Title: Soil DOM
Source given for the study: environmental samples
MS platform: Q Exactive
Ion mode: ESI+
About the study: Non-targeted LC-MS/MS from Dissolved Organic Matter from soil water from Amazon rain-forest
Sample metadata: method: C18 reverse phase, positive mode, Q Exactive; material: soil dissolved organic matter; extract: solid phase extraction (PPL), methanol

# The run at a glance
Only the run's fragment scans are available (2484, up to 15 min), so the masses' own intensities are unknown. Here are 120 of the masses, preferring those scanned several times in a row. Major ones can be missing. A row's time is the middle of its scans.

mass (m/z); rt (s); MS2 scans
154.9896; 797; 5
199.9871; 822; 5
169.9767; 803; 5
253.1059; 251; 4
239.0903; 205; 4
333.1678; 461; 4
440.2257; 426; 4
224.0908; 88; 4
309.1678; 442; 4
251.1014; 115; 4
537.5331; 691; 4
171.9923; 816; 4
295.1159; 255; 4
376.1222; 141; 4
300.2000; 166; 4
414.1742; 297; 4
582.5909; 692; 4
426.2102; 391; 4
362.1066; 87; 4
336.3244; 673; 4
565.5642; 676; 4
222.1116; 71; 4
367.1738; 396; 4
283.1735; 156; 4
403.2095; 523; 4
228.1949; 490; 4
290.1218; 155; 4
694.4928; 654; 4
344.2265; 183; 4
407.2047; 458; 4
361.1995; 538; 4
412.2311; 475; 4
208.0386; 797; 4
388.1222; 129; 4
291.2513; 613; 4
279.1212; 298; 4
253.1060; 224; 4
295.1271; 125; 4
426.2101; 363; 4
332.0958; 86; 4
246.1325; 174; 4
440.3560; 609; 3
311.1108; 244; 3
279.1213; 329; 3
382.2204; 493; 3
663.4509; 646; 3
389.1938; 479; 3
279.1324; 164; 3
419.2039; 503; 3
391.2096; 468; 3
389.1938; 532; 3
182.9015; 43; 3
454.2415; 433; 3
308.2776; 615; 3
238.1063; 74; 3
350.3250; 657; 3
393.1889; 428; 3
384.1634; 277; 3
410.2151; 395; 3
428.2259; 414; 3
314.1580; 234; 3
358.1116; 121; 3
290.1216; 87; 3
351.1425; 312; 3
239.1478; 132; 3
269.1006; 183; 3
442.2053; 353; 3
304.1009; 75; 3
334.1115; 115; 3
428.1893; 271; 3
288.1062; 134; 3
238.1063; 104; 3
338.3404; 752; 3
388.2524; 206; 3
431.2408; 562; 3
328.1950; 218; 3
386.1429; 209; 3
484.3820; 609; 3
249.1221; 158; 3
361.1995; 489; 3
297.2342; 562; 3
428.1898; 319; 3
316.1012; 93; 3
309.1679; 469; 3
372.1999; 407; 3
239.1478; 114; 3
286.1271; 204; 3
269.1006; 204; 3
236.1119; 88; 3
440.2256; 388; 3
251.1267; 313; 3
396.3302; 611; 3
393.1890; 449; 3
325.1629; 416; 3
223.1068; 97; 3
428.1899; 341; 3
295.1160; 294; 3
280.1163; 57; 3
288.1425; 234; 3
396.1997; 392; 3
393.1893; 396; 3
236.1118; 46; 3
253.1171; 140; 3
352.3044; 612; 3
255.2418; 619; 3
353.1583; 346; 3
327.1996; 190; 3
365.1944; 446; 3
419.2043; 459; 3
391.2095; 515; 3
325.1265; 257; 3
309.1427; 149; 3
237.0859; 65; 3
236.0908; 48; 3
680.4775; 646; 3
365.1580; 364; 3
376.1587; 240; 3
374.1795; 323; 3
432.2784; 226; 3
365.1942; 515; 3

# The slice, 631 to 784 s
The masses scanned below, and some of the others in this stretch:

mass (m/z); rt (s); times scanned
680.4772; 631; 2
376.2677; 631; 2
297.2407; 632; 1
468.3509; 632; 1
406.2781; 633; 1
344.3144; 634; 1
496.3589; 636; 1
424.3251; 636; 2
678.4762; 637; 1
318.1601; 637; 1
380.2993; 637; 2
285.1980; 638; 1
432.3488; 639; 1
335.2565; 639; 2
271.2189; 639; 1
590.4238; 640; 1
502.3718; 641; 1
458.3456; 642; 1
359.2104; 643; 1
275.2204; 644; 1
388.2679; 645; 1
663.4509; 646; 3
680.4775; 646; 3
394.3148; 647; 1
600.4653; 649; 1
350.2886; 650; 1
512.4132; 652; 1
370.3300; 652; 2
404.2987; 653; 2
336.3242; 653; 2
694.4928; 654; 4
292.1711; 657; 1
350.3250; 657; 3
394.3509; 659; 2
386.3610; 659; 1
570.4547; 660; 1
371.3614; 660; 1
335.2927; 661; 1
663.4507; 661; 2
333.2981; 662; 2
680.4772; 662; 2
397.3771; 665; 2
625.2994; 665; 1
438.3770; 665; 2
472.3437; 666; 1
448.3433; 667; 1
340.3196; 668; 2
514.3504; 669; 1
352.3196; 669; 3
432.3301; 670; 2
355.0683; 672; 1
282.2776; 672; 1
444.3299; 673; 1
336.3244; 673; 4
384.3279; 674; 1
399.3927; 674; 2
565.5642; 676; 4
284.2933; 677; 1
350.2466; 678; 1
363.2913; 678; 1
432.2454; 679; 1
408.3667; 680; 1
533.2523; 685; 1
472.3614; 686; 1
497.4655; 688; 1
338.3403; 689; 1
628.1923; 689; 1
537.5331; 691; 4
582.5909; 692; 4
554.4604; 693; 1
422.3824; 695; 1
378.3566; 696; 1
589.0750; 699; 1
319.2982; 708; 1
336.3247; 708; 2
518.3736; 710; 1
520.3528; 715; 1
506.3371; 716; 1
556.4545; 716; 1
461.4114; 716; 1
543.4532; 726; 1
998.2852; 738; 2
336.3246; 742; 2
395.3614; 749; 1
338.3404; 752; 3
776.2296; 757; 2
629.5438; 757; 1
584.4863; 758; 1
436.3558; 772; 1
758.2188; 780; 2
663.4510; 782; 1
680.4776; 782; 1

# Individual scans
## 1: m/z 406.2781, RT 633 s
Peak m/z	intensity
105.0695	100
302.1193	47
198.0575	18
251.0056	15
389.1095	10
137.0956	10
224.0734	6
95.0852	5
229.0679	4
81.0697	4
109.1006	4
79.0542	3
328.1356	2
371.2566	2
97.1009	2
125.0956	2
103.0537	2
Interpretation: Tentatively CCCCCCOC(=O)C(O)(CC(=O)OCCCC)CC(=O)OCCCC or a related isomer (C20H36O7, [M+NH4]+). Estimated probability 0.52. Likely class: Carboxylic acids and derivatives. This scan alone may not settle the call.
Assigned peaks:
m/z 81.0697 C6H9+
m/z 95.0852 C7H11+
m/z 105.0695 C8H9+
m/z 137.0956 C9H13O+
Ranked candidates for C20H36O7 [M+NH4]+:
CCCCCCOC(=O)C(O)(CC(=O)OCCCC)CC(=O)OCCCC 22%
CCCCCCOC(=O)CC(O)(CC(=O)OCCCC)C(=O)OCCCC (in silico) 9%
none of these 69%

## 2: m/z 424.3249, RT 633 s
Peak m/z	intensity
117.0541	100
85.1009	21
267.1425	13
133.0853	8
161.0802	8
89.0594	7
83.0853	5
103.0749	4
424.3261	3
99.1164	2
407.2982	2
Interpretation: [M+NH4]+ of C21H42O7; probably CCCCCCCCCCOCCOCCOCCOCCOCC(=O)OC or a near isomer. Estimated probability 0.73. Likely class: Carboxylic acids and derivatives.
Assigned peaks:
m/z 83.0853 C6H11+
m/z 85.1009 C6H13+
m/z 89.0594 C4H9O2+
m/z 103.0749 C5H11O2+
m/z 117.0541 C5H9O3+
m/z 133.0853 C6H13O3+
m/z 161.0802 C7H13O4+
m/z 267.1425 C11H23O7+
m/z 424.3261 C21H46NO7+ precursor

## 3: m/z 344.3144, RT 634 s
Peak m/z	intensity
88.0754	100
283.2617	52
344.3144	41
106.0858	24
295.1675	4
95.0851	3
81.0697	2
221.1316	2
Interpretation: Tentatively N,N-bis(2-hydroxyethyl)hexadecanamide, CCCCCCCCCCCCCCCC(=O)N(CCO)CCO or a related isomer (C20H41NO3, [M+H]+). Estimated probability 0.64. Likely class: Fatty Acyls.
Assigned peaks:
m/z 88.0754 C4H10NO+
m/z 106.0858 C4H12NO2+
m/z 283.2617 C18H35O2+ loss of C2H7NO
m/z 344.3144 C20H42NO3+ precursor

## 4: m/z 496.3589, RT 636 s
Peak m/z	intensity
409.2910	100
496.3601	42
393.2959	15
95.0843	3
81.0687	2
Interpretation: Ion formula probably C26H51NNaO6+. This scan alone may not settle the call. Estimated probability 0.87.
Assigned peaks:
m/z 393.2959 C22H42NaO4+
m/z 409.2910 C22H42NaO5+ loss of C4H9NO
m/z 496.3601 C26H51NNaO6+ precursor

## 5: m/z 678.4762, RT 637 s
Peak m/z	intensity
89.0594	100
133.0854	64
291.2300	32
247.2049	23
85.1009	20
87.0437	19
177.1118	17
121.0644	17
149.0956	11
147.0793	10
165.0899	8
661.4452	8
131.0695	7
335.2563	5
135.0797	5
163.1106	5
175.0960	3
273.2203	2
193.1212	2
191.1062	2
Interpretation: Tentatively CCCCCCCCCc1ccc(OCCOCCOCCOCCOCCOCCOCCOCCOCCOCCO)cc1 or a related isomer (C35H64O11, [M+NH4]+). Estimated probability 0.52. Likely class: Phenol ethers.
Assigned peaks:
m/z 85.1009 C6H13+
m/z 87.0437 C4H7O2+
m/z 89.0594 C4H9O2+
m/z 121.0644 C8H9O+
m/z 131.0695 C6H11O3+
m/z 133.0854 C6H13O3+
m/z 135.0797 C9H11O+
m/z 147.0793 C10H11O+
m/z 149.0956 C10H13O+
m/z 163.1106 C11H15O+
m/z 165.0899 C10H13O2+
m/z 177.1118 C8H17O4+
m/z 247.2049 C17H27O+
m/z 291.2300 C19H31O2+
m/z 335.2563 C21H35O3+
Ranked candidates for C35H64O11 [M+NH4]+:
CCCCCCCCCc1ccc(OCCOCCOCCOCCOCCOCCOCCOCCOCCOCCO)cc1 18%
CCCCCCC(C)(C)c1ccc(OCCOCCOCCOCCOCCOCCOCCOCCOCCOCCO)cc1 14%
CC(C)CC(C)CC(C)c1ccc(OCCOCCOCCOCCOCCOCCOCCOCCOCCOCCO)cc1 6%
none of these 62%

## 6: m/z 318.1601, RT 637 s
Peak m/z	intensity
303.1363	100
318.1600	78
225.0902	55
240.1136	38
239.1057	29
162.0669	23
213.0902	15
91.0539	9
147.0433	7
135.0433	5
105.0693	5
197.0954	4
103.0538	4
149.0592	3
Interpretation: Neutral losses: C6H6 to 240.1136. Formula candidates: C17H21FN3O2+ 0.81; C18H25NO2P+ 0.11. The first would be C17H20FN3O2 as [M+H]+. Assuming C17H21FN3O2+: fragment formulas: 240.1136 C11H15FN3O2+, 239.1057 C16H15O2+, 225.0902 C15H13O2+, 213.0902 C14H13O2+, 162.0669 C5H9FN3O2+, 147.0433 C9H7O2+, 135.0433 C8H7O2+, 105.0693 C8H9+, 91.0539 C7H7+. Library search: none.

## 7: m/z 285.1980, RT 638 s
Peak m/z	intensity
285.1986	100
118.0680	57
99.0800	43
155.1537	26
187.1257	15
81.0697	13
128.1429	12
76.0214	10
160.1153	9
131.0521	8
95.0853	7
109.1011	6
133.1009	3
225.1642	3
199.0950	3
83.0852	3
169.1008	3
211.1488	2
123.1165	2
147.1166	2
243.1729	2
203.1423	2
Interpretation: Formula candidates: C15H29N2OS+ 0.58. The first would be C15H28N2OS as [M+H]+. Assuming C15H29N2OS+: fragment formulas: 187.1257 C9H19N2S+, 160.1153 C8H18NS+, 155.1537 C9H19N2+, 133.1009 C10H13+, 131.0521 C6H11OS+, 128.1429 C8H18N+, 123.1165 C9H15+, 118.0680 C5H12NS+, 109.1011 C8H13+, 99.0800 C6H11O+, 95.0853 C7H11+, 83.0852 C6H11+, 81.0697 C6H9+, 76.0214 C2H6NS+. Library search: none.

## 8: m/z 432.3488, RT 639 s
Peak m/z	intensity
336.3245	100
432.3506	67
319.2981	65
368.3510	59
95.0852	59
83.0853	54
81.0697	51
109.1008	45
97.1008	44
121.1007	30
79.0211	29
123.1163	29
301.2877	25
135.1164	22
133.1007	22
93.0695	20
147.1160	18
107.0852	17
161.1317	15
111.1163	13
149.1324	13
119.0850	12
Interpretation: Ion formula probably C24H50NO3S+. Estimated probability 0.76.
Assigned peaks:
m/z 79.0211 C2H7OS+
m/z 81.0697 C6H9+
m/z 83.0853 C6H11+
m/z 93.0695 C7H9+
m/z 95.0852 C7H11+
m/z 97.1008 C7H13+
m/z 107.0852 C8H11+
m/z 109.1008 C8H13+
m/z 111.1163 C8H15+
m/z 119.0850 C9H11+
m/z 121.1007 C9H13+
m/z 123.1163 C9H15+
m/z 133.1007 C10H13+
m/z 135.1164 C10H15+
m/z 147.1160 C11H15+
m/z 149.1324 C11H17+
m/z 161.1317 C12H17+
m/z 301.2877 C22H37+
m/z 319.2981 C22H39O+
m/z 336.3245 C22H42NO+
m/z 368.3510 C23H46NO2+ loss of CH4OS
m/z 432.3506 C24H50NO3S+ precursor

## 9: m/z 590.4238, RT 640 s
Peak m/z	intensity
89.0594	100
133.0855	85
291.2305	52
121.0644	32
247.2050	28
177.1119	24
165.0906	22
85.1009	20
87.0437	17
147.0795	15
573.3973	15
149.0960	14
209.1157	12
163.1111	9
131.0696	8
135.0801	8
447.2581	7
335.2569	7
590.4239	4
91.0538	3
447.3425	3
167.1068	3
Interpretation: Tentatively CCCCCCCCCc1ccc(OCCOCCOCCOCCOCCOCCOCCOCCO)cc1 or a related isomer (C31H56O9, [M+NH4]+). Estimated probability 0.52.
Assigned peaks:
m/z 85.1009 C6H13+
m/z 87.0437 C4H7O2+
m/z 121.0644 C8H9O+
m/z 131.0696 C6H11O3+
m/z 135.0801 C9H11O+
m/z 147.0795 C10H11O+
m/z 149.0960 C10H13O+
m/z 163.1111 C11H15O+
m/z 165.0906 C10H13O2+
m/z 209.1157 C12H17O3+
m/z 247.2050 C17H27O+
m/z 291.2305 C19H31O2+
m/z 447.2581 C22H39O9+
m/z 573.3973 C31H57O9+ loss of NH3
m/z 590.4239 C31H60NO9+ precursor
Ranked candidates for C31H56O9 [M+NH4]+:
CCCCCCCCCc1ccc(OCCOCCOCCOCCOCCOCCOCCOCCO)cc1 30%
CCCCCCC(C)(C)c1ccc(OCCOCCOCCOCCOCCOCCOCCOCCO)cc1 20%
none of these 50%

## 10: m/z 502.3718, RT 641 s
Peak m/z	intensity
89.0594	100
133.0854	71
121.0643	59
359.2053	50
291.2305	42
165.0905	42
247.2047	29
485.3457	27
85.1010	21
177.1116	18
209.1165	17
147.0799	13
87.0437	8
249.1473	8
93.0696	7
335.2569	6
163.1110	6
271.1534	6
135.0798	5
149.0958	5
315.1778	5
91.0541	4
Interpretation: Ion C27H52NO7+, likely [M+NH4]+ of C27H48O7; structure open. Estimated probability 1.00. Likely class: Benzene and substituted derivatives.
Assigned peaks:
m/z 85.1010 C6H13+
m/z 87.0437 C4H7O2+
m/z 93.0696 C7H9+
m/z 121.0643 C8H9O+
m/z 135.0798 C9H11O+
m/z 147.0799 C10H11O+
m/z 149.0958 C10H13O+
m/z 163.1110 C11H15O+
m/z 165.0905 C10H13O2+
m/z 209.1165 C12H17O3+
m/z 247.2047 C17H27O+
m/z 249.1473 C15H21O3+
m/z 271.1534 C14H23O5+
m/z 359.2053 C18H31O7+
m/z 485.3457 C27H49O7+ loss of NH3
Ranked candidates for C27H48O7 [M+NH4]+:
CCCCCCC(C)(C)c1ccc(OCCOCCOCCOCCOCCOCCO)cc1 21%
CCCCCCCCCc1ccc(OCCOCCOCCOCCOCCOCCO)cc1 14%
none of these 65%

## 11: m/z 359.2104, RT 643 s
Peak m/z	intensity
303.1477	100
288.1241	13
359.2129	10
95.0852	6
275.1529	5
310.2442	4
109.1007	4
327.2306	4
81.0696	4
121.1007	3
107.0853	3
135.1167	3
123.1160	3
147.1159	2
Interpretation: Composition C24H27N2O+; not identified further. Estimated probability 0.98.
Assigned peaks:
m/z 95.0852 C7H11+
m/z 275.1529 C19H19N2+ loss of C5H8O
m/z 288.1241 C19H16N2O+•
m/z 303.1477 C20H19N2O+ loss of C4H8
m/z 359.2129 C24H27N2O+ precursor

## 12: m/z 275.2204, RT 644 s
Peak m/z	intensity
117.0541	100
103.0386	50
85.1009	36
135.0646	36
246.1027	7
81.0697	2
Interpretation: Ion C15H31O4+, likely [M+H]+ of C15H30O4; structure open. Estimated probability 0.99.
Assigned peaks:
m/z 85.1009 C6H13+
m/z 103.0386 C4H7O3+
m/z 117.0541 C5H9O3+
m/z 135.0646 C5H11O4+

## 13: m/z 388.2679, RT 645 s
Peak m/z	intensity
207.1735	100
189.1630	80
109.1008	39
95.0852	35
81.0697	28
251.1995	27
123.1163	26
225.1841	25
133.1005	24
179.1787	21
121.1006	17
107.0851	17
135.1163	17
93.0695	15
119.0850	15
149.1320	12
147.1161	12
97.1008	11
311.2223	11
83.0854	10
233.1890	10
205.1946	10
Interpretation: Ion C20H38NO6+, likely [M+NH4]+ of C20H34O6; structure open. Estimated probability 0.99.
Assigned peaks:
m/z 81.0697 C6H9+
m/z 83.0854 C6H11+
m/z 93.0695 C7H9+
m/z 95.0852 C7H11+
m/z 97.1008 C7H13+
m/z 107.0851 C8H11+
m/z 109.1008 C8H13+
m/z 119.0850 C9H11+
m/z 121.1006 C9H13+
m/z 123.1163 C9H15+
m/z 133.1005 C10H13+
m/z 135.1163 C10H15+
m/z 147.1161 C11H15+
m/z 149.1320 C11H17+
m/z 179.1787 C13H23+
m/z 189.1630 C14H21+
m/z 205.1946 C15H25+
m/z 207.1735 C14H23O+
m/z 225.1841 C14H25O2+
m/z 251.1995 C16H27O2+

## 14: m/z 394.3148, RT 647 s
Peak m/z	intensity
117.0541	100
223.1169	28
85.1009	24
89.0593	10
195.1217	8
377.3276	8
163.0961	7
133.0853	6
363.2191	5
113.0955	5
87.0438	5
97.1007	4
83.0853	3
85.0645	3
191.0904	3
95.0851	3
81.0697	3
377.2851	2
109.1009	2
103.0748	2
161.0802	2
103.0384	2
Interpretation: Ion C20H44NO6+, likely [M+NH4]+ of C20H40O6; structure open. Estimated probability 0.97. Likely class: Carboxylic acids and derivatives.
Assigned peaks:
m/z 85.1009 C6H13+
m/z 87.0438 C4H7O2+
m/z 89.0593 C4H9O2+
m/z 97.1007 C7H13+
m/z 113.0955 C7H13O+
m/z 117.0541 C5H9O3+
m/z 133.0853 C6H13O3+
m/z 163.0961 C7H15O4+
m/z 195.1217 C8H19O5+
m/z 223.1169 C9H19O6+
Ranked candidates for C20H40O6 [M+NH4]+:
CCCCCCCCCCCOCCOCCOCCOCC(=O)OC (in silico) 12%
none of these 88%

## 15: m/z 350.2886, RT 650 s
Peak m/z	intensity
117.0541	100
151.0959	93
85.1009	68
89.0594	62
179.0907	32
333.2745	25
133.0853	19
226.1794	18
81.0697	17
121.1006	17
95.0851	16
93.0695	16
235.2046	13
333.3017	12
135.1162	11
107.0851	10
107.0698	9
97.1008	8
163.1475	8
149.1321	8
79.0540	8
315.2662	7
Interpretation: Ion C18H40NO5+, likely [M+NH4]+ of C18H36O5; structure open. Estimated probability 0.91.
Assigned peaks:
m/z 79.0540 C6H7+
m/z 81.0697 C6H9+
m/z 85.1009 C6H13+
m/z 93.0695 C7H9+
m/z 95.0851 C7H11+
m/z 97.1008 C7H13+
m/z 107.0698 C4H11O3+
m/z 107.0851 C8H11+
m/z 117.0541 C5H9O3+
m/z 121.1006 C9H13+
m/z 135.1162 C10H15+
m/z 149.1321 C11H17+
m/z 151.0959 C6H15O4+
m/z 163.1475 C12H19+
m/z 179.0907 C7H15O5+
m/z 235.2046 C16H27O+
Ranked candidates for C18H36O5 [M+NH4]+:
CCCCCCCCCCCOCCOCCOCC(=O)OC (in silico) 8%
CCCCCCCCCCCOCCOCCOCCOC=O (in silico) 4%
none of these 88%

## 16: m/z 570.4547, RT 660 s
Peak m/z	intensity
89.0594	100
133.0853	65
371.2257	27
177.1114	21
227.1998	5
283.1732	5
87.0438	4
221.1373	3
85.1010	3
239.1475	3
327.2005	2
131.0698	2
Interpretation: Ion C29H64NO9+, likely [M+NH4]+ of C29H60O9; structure open. Estimated probability 0.96. Likely class: Organooxygen compounds.
Assigned peaks:
m/z 89.0594 C4H9O2+
m/z 133.0853 C6H13O3+
m/z 177.1114 C8H17O4+
m/z 227.1998 C14H27O2+
m/z 283.1732 C12H27O7+
m/z 371.2257 C16H35O9+
Ranked candidates for C29H60O9 [M+NH4]+:
CCCCCCCCCCCC(C)OCCOCCOCCOCCOCCOCCOCCOCCO 26%
CCCCCCCCCCCCCOCCOCCOCCOCCOCCOCCOCCOCCO 14%
CCCCCCCCCCC(CC)OCCOCCOCCOCCOCCOCCOCCOCCO (in silico) 4%
CCCCCCC(CCCCCC)OCCOCCOCCOCCOCCOCCOCCOCCO (in silico) 3%
none of these 53%

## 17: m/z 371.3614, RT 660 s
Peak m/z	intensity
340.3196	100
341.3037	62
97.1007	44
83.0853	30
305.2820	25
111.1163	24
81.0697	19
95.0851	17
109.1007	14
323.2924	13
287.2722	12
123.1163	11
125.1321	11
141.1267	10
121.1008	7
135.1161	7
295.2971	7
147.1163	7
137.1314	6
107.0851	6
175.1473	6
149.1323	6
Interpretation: Neutral losses: CH5N to 340.3196. Low-mass fragments fit 149.1323 C11H17+, 147.1163 C11H15+, 141.1267 C9H17O+, 137.1314 C10H17+, 135.1161 C10H15+, 125.1321 C9H17+, 123.1163 C9H15+, 121.1008 C9H13+, 111.1163 C8H15+, 109.1007 C8H13+, 107.0851 C8H11+, 97.1007 C7H13+, 95.0851 C7H11+, 83.0853 C6H11+, 81.0697 C6H9+. No confident formula. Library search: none.

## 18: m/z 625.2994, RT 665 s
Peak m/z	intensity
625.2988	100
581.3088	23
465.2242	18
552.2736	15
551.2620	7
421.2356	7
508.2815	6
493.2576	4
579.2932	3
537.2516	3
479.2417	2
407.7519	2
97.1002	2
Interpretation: Ion C36H41N4O6+, likely [M+H]+ of C36H40N4O6; structure open. Estimated probability 0.97. Likely class: Tetrapyrroles and derivatives.
Assigned peaks:
m/z 97.1002 C7H13+
m/z 465.2242 C28H33O6+
m/z 479.2417 C30H31N4O2+
m/z 493.2576 C31H33N4O2+
m/z 508.2815 C34H38NO3+
m/z 551.2620 C33H35N4O4+ loss of C3H6O2
m/z 552.2736 C35H38NO5+ loss of CH3N3O
m/z 579.2932 C35H39N4O4+ loss of CH2O2
m/z 581.3088 C35H41N4O4+ loss of CO2
m/z 625.2988 C36H41N4O6+ precursor
Ranked candidates for C36H40N4O6 [M+H]+:
C=Cc1c(C)c2cc3nc(c(CC(=O)OC)c4nc(cc5[nH]c(cc1[nH]2)c(C)c5CC)C(C)=C4C(=O)O)C(CCC(=O)OC)C3C 22%
none of these 78%

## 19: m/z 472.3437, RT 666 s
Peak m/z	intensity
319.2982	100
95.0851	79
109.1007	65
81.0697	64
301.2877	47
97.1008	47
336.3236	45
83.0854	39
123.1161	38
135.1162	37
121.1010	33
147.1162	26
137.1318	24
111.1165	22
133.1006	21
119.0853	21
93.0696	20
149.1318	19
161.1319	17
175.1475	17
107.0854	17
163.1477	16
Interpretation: Ion C26H50NO4S+, likely [M+H]+ of C26H49NO4S; structure open. Estimated probability 0.75.
Assigned peaks:
m/z 81.0697 C6H9+
m/z 83.0854 C6H11+
m/z 93.0696 C7H9+
m/z 95.0851 C7H11+
m/z 97.1008 C7H13+
m/z 107.0854 C8H11+
m/z 109.1007 C8H13+
m/z 111.1165 C8H15+
m/z 119.0853 C9H11+
m/z 121.1010 C9H13+
m/z 123.1161 C9H15+
m/z 133.1006 C10H13+
m/z 135.1162 C10H15+
m/z 137.1318 C10H17+
m/z 147.1162 C11H15+
m/z 149.1318 C11H17+
m/z 161.1319 C12H17+
m/z 163.1477 C12H19+
m/z 175.1475 C13H19+
m/z 301.2877 C22H37+
m/z 319.2982 C22H39O+
m/z 336.3236 C22H42NO+

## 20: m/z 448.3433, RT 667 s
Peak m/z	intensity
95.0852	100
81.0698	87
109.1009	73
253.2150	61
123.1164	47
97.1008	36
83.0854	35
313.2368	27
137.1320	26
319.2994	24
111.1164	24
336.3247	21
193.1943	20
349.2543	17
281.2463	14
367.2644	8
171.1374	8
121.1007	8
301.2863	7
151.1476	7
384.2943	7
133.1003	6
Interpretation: Formula candidates: C24H50NO4S+ 0.64. Assuming C24H50NO4S+: peaks explained: 367.2644 C22H39O2S+, 349.2543 C22H37OS+, 336.3247 C22H42NO+, 313.2368 C18H33O4+, 281.2463 C18H33O2+, 253.2150 C16H29O2+, 193.1943 C14H25+, 171.1374 C10H19O2+, 151.1476 C11H19+, 137.1320 C10H17+, 133.1003 C10H13+, 123.1164 C9H15+, 121.1007 C9H13+, 111.1164 C8H15+, 109.1009 C8H13+, 97.1008 C7H13+, 95.0852 C7H11+, 83.0854 C6H11+, 81.0698 C6H9+. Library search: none.

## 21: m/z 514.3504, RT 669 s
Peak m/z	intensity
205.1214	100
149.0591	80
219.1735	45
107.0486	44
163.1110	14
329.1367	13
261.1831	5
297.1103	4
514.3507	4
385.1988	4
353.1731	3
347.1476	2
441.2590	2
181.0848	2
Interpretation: Composition C31H48NO5+; not identified further. Estimated probability 0.95.
Assigned peaks:
m/z 107.0486 C7H7O+
m/z 149.0591 C9H9O2+
m/z 163.1110 C11H15O+
m/z 205.1214 C13H17O2+
m/z 219.1735 C15H23O+
m/z 261.1831 C17H25O2+
m/z 329.1367 C19H21O5+
m/z 514.3507 C31H48NO5+ precursor

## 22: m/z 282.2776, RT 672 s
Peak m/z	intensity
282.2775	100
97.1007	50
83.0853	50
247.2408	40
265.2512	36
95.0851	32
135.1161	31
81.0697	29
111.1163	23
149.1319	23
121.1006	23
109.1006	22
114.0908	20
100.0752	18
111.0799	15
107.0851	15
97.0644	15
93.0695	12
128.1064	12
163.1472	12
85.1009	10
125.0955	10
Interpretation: Composition C18H36NO+; not identified further. Estimated probability 1.00. Likely class: Fatty Acyls. Possibly formed in the source.
Assigned peaks:
m/z 81.0697 C6H9+
m/z 83.0853 C6H11+
m/z 85.1009 C6H13+
m/z 93.0695 C7H9+
m/z 95.0851 C7H11+
m/z 97.0644 C6H9O+
m/z 97.1007 C7H13+
m/z 100.0752 C5H10NO+
m/z 107.0851 C8H11+
m/z 109.1006 C8H13+
m/z 111.0799 C7H11O+
m/z 111.1163 C8H15+
m/z 114.0908 C6H12NO+
m/z 121.1006 C9H13+
m/z 125.0955 C8H13O+
m/z 128.1064 C7H14NO+
m/z 135.1161 C10H15+
m/z 149.1319 C11H17+
m/z 247.2408 C18H31+ loss of H2O + NH3
m/z 265.2512 C18H33O+ loss of NH3
m/z 282.2775 C18H36NO+ precursor

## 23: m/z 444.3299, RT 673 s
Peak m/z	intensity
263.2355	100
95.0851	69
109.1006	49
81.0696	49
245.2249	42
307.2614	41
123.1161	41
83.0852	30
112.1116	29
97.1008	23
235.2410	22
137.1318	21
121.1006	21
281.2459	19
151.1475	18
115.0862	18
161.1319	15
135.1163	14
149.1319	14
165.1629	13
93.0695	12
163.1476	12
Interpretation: Composition C24H46NO6+; not identified further. Estimated probability 0.99. Likely class: Fatty Acyls.
Assigned peaks:
m/z 81.0696 C6H9+
m/z 83.0852 C6H11+
m/z 93.0695 C7H9+
m/z 95.0851 C7H11+
m/z 97.1008 C7H13+
m/z 109.1006 C8H13+
m/z 121.1006 C9H13+
m/z 123.1161 C9H15+
m/z 135.1163 C10H15+
m/z 137.1318 C10H17+
m/z 149.1319 C11H17+
m/z 151.1475 C11H19+
m/z 161.1319 C12H17+
m/z 163.1476 C12H19+
m/z 165.1629 C12H21+
m/z 235.2410 C17H31+
m/z 263.2355 C18H31O+
m/z 281.2459 C18H33O2+
m/z 307.2614 C20H35O2+

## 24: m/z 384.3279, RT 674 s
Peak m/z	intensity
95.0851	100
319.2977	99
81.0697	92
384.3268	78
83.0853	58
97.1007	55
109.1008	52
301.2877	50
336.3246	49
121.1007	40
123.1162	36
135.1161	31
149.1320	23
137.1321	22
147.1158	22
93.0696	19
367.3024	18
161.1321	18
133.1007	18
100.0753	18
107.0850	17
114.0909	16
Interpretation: Ion C23H46NOS+, likely [M+H]+ of C23H45NOS; structure open. Estimated probability 0.85.
Assigned peaks:
m/z 81.0697 C6H9+
m/z 83.0853 C6H11+
m/z 93.0696 C7H9+
m/z 95.0851 C7H11+
m/z 97.1007 C7H13+
m/z 100.0753 C5H10NO+
m/z 107.0850 C8H11+
m/z 109.1008 C8H13+
m/z 114.0909 C6H12NO+
m/z 121.1007 C9H13+
m/z 123.1162 C9H15+
m/z 133.1007 C10H13+
m/z 135.1161 C10H15+
m/z 137.1321 C10H17+
m/z 147.1158 C11H15+
m/z 149.1320 C11H17+
m/z 161.1321 C12H17+
m/z 301.2877 C22H37+
m/z 319.2977 C22H39O+
m/z 336.3246 C22H42NO+ loss of CH4S
m/z 367.3024 C23H43OS+ loss of NH3
m/z 384.3268 C23H46NOS+ precursor

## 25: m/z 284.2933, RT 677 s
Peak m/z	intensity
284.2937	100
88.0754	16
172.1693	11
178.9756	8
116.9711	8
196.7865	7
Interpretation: Composition C18H38NO+; not identified further. Possibly formed in the source. Estimated probability 1.00.
Assigned peaks:
m/z 88.0754 C4H10NO+
m/z 172.1693 C10H22NO+
m/z 284.2937 C18H38NO+ precursor

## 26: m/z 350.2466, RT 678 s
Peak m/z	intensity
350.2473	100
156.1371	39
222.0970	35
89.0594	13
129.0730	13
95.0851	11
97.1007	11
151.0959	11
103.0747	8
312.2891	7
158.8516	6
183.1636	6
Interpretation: Low-mass fragments fit 103.0747 C5H11O2+, 97.1007 C7H13+, 95.0851 C7H11+, 89.0594 C4H9O2+. Possible markers: 89.0594 (polyethylene glycol unit). No confident formula. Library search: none.

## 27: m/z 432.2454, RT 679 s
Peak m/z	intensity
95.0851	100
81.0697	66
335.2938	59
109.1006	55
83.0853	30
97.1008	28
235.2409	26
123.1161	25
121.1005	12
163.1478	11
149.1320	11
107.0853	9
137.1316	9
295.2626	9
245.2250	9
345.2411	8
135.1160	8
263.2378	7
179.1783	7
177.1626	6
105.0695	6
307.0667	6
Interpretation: Low-mass fragments fit 163.1478 C12H19+, 149.1320 C11H17+, 137.1316 C10H17+, 135.1160 C10H15+, 123.1161 C9H15+, 121.1005 C9H13+, 109.1006 C8H13+, 107.0853 C8H11+, 105.0695 C8H9+, 97.1008 C7H13+, 95.0851 C7H11+, 83.0853 C6H11+, 81.0697 C6H9+. No confident formula. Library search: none.

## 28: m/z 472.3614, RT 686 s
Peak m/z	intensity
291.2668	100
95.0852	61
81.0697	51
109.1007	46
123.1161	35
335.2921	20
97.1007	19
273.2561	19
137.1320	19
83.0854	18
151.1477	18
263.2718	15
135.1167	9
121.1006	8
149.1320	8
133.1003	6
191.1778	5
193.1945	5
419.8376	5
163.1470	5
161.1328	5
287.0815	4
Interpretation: Ion C26H50NO6+, likely [M+NH4]+ of C26H46O6; structure open. Estimated probability 0.97.
Assigned peaks:
m/z 81.0697 C6H9+
m/z 83.0854 C6H11+
m/z 95.0852 C7H11+
m/z 97.1007 C7H13+
m/z 109.1007 C8H13+
m/z 121.1006 C9H13+
m/z 123.1161 C9H15+
m/z 133.1003 C10H13+
m/z 135.1167 C10H15+
m/z 137.1320 C10H17+
m/z 149.1320 C11H17+
m/z 151.1477 C11H19+
m/z 163.1470 C12H19+
m/z 191.1778 C14H23+
m/z 193.1945 C14H25+
m/z 263.2718 C19H35+
m/z 291.2668 C20H35O+
m/z 335.2921 C22H39O2+

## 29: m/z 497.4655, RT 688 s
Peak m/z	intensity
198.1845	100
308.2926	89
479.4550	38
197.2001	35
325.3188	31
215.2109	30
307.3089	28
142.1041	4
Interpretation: Ion C30H61N2O3+, likely [M+H]+ of C30H60N2O3; structure open. Estimated probability 0.98. Likely class: Fatty Acyls.
Assigned peaks:
m/z 197.2001 C12H25N2+
m/z 198.1845 C12H24NO+
m/z 215.2109 C12H27N2O+
m/z 307.3089 C20H39N2+
m/z 308.2926 C20H38NO+
m/z 479.4550 C30H59N2O2+ loss of H2O
Ranked candidates for C30H60N2O3 [M+H]+:
N-[2-(decanoylamino)ethyl]-12-hydroxyoctadecanamide, CCCCCCCCCC(=O)NCCNC(=O)CCCCCCCCCCC(O)CCCCCC 48%
none of these 52%

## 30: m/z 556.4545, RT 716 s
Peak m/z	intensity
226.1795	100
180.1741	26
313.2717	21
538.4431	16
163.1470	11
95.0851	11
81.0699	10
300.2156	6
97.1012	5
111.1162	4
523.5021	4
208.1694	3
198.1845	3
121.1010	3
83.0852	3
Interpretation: Ion C32H62NO6+, likely [M+H]+ of C32H61NO6; structure open. Estimated probability 0.99. Likely class: Glycerolipids.
Assigned peaks:
m/z 81.0699 C6H9+
m/z 95.0851 C7H11+
m/z 97.1012 C7H13+
m/z 163.1470 C12H19+
m/z 180.1741 C12H22N+
m/z 226.1795 C13H24NO2+
m/z 300.2156 C16H30NO4+
m/z 313.2717 C19H37O3+
m/z 538.4431 C32H60NO5+ loss of H2O
Ranked candidates for C32H61NO6 [M+H]+:
CCCCCCCCCCCCCCCC(=O)OC(CO)COC(=O)CCCCCCCCCCCC(N)=O (in silico) 10%
none of these 90%

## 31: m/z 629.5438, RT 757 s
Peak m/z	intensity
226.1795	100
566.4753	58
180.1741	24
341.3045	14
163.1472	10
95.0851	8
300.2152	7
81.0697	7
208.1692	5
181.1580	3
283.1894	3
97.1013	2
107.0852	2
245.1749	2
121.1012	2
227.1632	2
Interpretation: Ion C36H73N2O6+, likely [M+NH4]+ of C36H69NO6; structure open. Estimated probability 0.95. Likely class: Glycerolipids.
Assigned peaks:
m/z 81.0697 C6H9+
m/z 95.0851 C7H11+
m/z 163.1472 C12H19+
m/z 180.1741 C12H22N+
m/z 208.1692 C13H22NO+
m/z 226.1795 C13H24NO2+
m/z 300.2152 C16H30NO4+
m/z 341.3045 C21H41O3+
m/z 566.4753 C34H64NO5+
Ranked candidates for C36H69NO6 [M+NH4]+:
CCCCCCCCCCCCCCCCCCCC(=O)OC(CO)COC(=O)CCCCCCCCCCCC(N)=O (in silico) 13%
none of these 87%

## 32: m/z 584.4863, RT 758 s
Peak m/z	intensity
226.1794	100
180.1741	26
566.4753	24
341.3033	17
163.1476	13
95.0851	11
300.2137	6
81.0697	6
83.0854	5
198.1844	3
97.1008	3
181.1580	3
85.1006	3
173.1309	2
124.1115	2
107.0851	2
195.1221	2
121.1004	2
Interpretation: Ion C34H66NO6+, likely [M+H]+ of C34H65NO6; structure open. Estimated probability 0.99. Likely class: Glycerolipids.
Assigned peaks:
m/z 81.0697 C6H9+
m/z 83.0854 C6H11+
m/z 95.0851 C7H11+
m/z 163.1476 C12H19+
m/z 180.1741 C12H22N+
m/z 226.1794 C13H24NO2+
m/z 341.3033 C21H41O3+
m/z 566.4753 C34H64NO5+ loss of H2O
Ranked candidates for C34H65NO6 [M+H]+:
CCCCCCCCCCCCCCCCCC(=O)OC(CO)COC(=O)CCCCCCCCCCCC(N)=O (in silico) 13%
none of these 87%

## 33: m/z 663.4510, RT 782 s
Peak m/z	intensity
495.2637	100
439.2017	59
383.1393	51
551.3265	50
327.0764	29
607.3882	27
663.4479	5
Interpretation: Composition C42H64O4P+; not identified further. Estimated probability 0.99. Likely class: Organic phosphoric acids and derivatives.
Assigned peaks:
m/z 327.0764 C18H16O4P+
m/z 383.1393 C22H24O4P+
m/z 439.2017 C26H32O4P+
m/z 495.2637 C30H40O4P+
m/z 551.3265 C34H48O4P+
m/z 607.3882 C38H56O4P+ loss of C4H8
m/z 663.4479 C42H64O4P+ precursor

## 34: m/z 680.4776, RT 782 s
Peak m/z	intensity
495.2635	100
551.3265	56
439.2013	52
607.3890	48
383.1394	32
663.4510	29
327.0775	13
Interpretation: Tris(2,4-di-tert-butylphenyl)phosphate, CC(C)(C)c1ccc(OP(=O)(Oc2ccc(C(C)(C)C)cc2C(C)(C)C)Oc2ccc(C(C)(C)C)cc2C(C)(C)C)c(C(C)(C)C)c1 or a close isomer (C42H63O4P, [M+NH4]+). Estimated probability 0.92. Likely class: Organic phosphoric acids and derivatives.
Assigned peaks:
m/z 327.0775 C18H16O4P+
m/z 383.1394 C22H24O4P+
m/z 439.2013 C26H32O4P+
m/z 495.2635 C30H40O4P+
m/z 551.3265 C34H48O4P+
m/z 607.3890 C38H56O4P+ loss of C4H11N
m/z 663.4510 C42H64O4P+ loss of NH3
Ranked candidates for C42H63O4P [M+NH4]+:
Tris(2,4-di-tert-butylphenyl)phosphate, CC(C)(C)c1ccc(OP(=O)(Oc2ccc(C(C)(C)C)cc2C(C)(C)C)Oc2ccc(C(C)(C)C)cc2C(C)(C)C)c(C(C)(C)C)c1 42%
none of these 58%

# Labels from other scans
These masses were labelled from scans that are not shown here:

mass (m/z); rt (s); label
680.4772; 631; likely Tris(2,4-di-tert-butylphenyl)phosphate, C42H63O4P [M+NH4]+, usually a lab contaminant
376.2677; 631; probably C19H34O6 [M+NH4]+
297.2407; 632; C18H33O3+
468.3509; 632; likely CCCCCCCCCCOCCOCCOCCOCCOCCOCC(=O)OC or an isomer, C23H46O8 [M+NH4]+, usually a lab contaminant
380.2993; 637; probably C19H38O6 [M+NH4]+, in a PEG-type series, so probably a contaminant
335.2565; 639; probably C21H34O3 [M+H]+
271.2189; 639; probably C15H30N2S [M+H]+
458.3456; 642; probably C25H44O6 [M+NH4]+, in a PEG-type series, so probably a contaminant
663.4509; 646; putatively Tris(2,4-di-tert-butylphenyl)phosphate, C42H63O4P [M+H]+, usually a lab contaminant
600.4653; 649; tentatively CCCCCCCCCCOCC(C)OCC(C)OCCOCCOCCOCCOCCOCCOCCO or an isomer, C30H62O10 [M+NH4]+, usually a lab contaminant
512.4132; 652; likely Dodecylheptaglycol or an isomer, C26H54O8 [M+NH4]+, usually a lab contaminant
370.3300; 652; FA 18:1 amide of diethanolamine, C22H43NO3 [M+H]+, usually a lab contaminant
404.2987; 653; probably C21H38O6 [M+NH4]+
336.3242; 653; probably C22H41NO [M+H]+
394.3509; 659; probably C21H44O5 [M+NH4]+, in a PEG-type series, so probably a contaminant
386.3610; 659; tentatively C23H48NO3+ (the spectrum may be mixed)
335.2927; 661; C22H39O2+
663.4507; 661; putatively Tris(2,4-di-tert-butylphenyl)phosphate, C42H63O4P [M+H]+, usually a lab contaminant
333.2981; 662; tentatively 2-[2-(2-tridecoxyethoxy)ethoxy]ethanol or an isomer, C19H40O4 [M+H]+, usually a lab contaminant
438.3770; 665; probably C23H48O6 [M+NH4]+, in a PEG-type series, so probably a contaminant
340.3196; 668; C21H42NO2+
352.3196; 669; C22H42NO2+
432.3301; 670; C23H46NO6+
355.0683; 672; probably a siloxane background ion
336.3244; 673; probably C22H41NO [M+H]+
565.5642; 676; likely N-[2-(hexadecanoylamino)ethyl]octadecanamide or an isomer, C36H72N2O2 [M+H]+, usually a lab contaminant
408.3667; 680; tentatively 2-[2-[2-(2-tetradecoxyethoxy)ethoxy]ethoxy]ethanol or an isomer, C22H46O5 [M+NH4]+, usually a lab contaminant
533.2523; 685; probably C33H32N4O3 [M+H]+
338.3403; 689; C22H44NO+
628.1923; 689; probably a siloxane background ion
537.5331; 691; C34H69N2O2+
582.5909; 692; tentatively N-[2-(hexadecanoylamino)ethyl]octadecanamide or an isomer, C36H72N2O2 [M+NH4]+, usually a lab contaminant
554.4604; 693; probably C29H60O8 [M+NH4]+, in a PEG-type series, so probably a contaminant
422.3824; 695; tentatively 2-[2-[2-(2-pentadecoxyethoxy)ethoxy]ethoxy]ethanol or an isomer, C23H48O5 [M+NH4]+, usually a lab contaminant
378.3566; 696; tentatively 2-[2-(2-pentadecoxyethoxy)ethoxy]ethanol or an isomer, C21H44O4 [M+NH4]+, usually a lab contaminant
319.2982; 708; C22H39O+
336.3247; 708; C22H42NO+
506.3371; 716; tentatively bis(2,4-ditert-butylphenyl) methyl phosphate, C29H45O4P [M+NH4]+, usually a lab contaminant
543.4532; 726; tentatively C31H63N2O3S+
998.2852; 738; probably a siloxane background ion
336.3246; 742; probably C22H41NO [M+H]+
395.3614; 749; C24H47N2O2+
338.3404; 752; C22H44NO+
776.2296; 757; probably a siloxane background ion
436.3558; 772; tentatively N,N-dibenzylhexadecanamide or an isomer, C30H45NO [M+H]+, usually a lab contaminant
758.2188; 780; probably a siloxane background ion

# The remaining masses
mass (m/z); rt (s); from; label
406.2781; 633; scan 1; tentatively CCCCCCOC(=O)C(O)(CC(=O)OCCCC)CC(=O)OCCCC or an isomer, C20H36O7 [M+NH4]+, usually a lab contaminant
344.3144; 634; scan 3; tentatively N,N-bis(2-hydroxyethyl)hexadecanamide or an isomer, C20H41NO3 [M+H]+, usually a lab contaminant
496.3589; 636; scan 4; tentatively C26H51NNaO6+
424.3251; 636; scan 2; likely CCCCCCCCCCOCCOCCOCCOCCOCC(=O)OC or an isomer, C21H42O7 [M+NH4]+, usually a lab contaminant
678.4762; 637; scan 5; tentatively CCCCCCCCCc1ccc(OCCOCCOCCOCCOCCOCCOCCOCCOCCOCCO)cc1 or an isomer, C35H64O11 [M+NH4]+, usually a lab contaminant
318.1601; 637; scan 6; no label
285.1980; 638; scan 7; no label
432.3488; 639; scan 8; tentatively C24H50NO3S+
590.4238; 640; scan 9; tentatively CCCCCCCCCc1ccc(OCCOCCOCCOCCOCCOCCOCCOCCO)cc1 or an isomer, C31H56O9 [M+NH4]+, usually a lab contaminant
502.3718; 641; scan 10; probably C27H48O7 [M+NH4]+, in a PEG-type series, so probably a contaminant
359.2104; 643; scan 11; C24H27N2O+
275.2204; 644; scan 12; probably C15H30O4 [M+H]+
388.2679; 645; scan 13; probably C20H34O6 [M+NH4]+
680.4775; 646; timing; probably [M+NH4]+ of the molecule that gives 663.4509 (putatively Tris(2,4-di-tert-butylphenyl)phosphate), usually a lab contaminant
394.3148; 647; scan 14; probably C20H40O6 [M+NH4]+
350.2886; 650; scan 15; probably C18H36O5 [M+NH4]+
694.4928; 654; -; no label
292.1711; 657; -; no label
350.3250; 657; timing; probably [M+NH4]+ of the molecule that gives 333.2981 (tentatively 2-[2-(2-tridecoxyethoxy)ethoxy]ethanol or an isomer), usually a lab contaminant
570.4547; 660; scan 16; probably C29H60O9 [M+NH4]+, in a PEG-type series, so probably a contaminant
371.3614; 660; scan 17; no label
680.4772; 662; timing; probably [M+NH4]+ of the molecule that gives 663.4507 (putatively Tris(2,4-di-tert-butylphenyl)phosphate), usually a lab contaminant
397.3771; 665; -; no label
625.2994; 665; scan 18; probably C36H40N4O6 [M+H]+
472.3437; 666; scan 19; probably C26H49NO4S [M+H]+
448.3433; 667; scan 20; no label
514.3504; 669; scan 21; C31H48NO5+
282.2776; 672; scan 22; C18H36NO+
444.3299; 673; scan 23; C24H46NO6+
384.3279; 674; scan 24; probably C23H45NOS [M+H]+
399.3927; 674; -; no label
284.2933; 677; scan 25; C18H38NO+
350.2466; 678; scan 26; no label
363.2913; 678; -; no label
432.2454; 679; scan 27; no label
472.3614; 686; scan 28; probably C26H46O6 [M+NH4]+
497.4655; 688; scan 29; probably C30H60N2O3 [M+H]+
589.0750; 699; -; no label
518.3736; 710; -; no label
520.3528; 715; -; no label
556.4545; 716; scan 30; probably C32H61NO6 [M+H]+
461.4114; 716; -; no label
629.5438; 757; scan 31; probably C36H69NO6 [M+NH4]+
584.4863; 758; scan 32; probably C34H65NO6 [M+H]+
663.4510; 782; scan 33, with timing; probably [M+H]+ of the molecule that gives 680.4776 (Tris(2,4-di-tert-butylphenyl)phosphate or an isomer), usually a lab contaminant
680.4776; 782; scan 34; Tris(2,4-di-tert-butylphenyl)phosphate or an isomer, C42H63O4P [M+NH4]+, usually a lab contaminant

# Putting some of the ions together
- At 646 s, 2 masses probably come from one molecule, putatively Tris(2,4-di-tert-butylphenyl)phosphate (C42H63O4P), usually a lab contaminant: 663.4509 [M+H]+ and 680.4775 [M+NH4]+.
- At 661 s, 2 masses probably come from one molecule, putatively Tris(2,4-di-tert-butylphenyl)phosphate (C42H63O4P), usually a lab contaminant: 663.4507 [M+H]+ and 680.4772 [M+NH4]+.
- At 662 s, 2 masses probably come from one molecule, tentatively 2-[2-(2-tridecoxyethoxy)ethoxy]ethanol or an isomer (C19H40O4), usually a lab contaminant: 333.2981 [M+H]+ and 350.3250 [M+NH4]+.
- At 782 s, 2 masses probably come from one molecule, Tris(2,4-di-tert-butylphenyl)phosphate or an isomer (C42H63O4P), usually a lab contaminant: 680.4776 [M+NH4]+ and 663.4510 [M+H]+.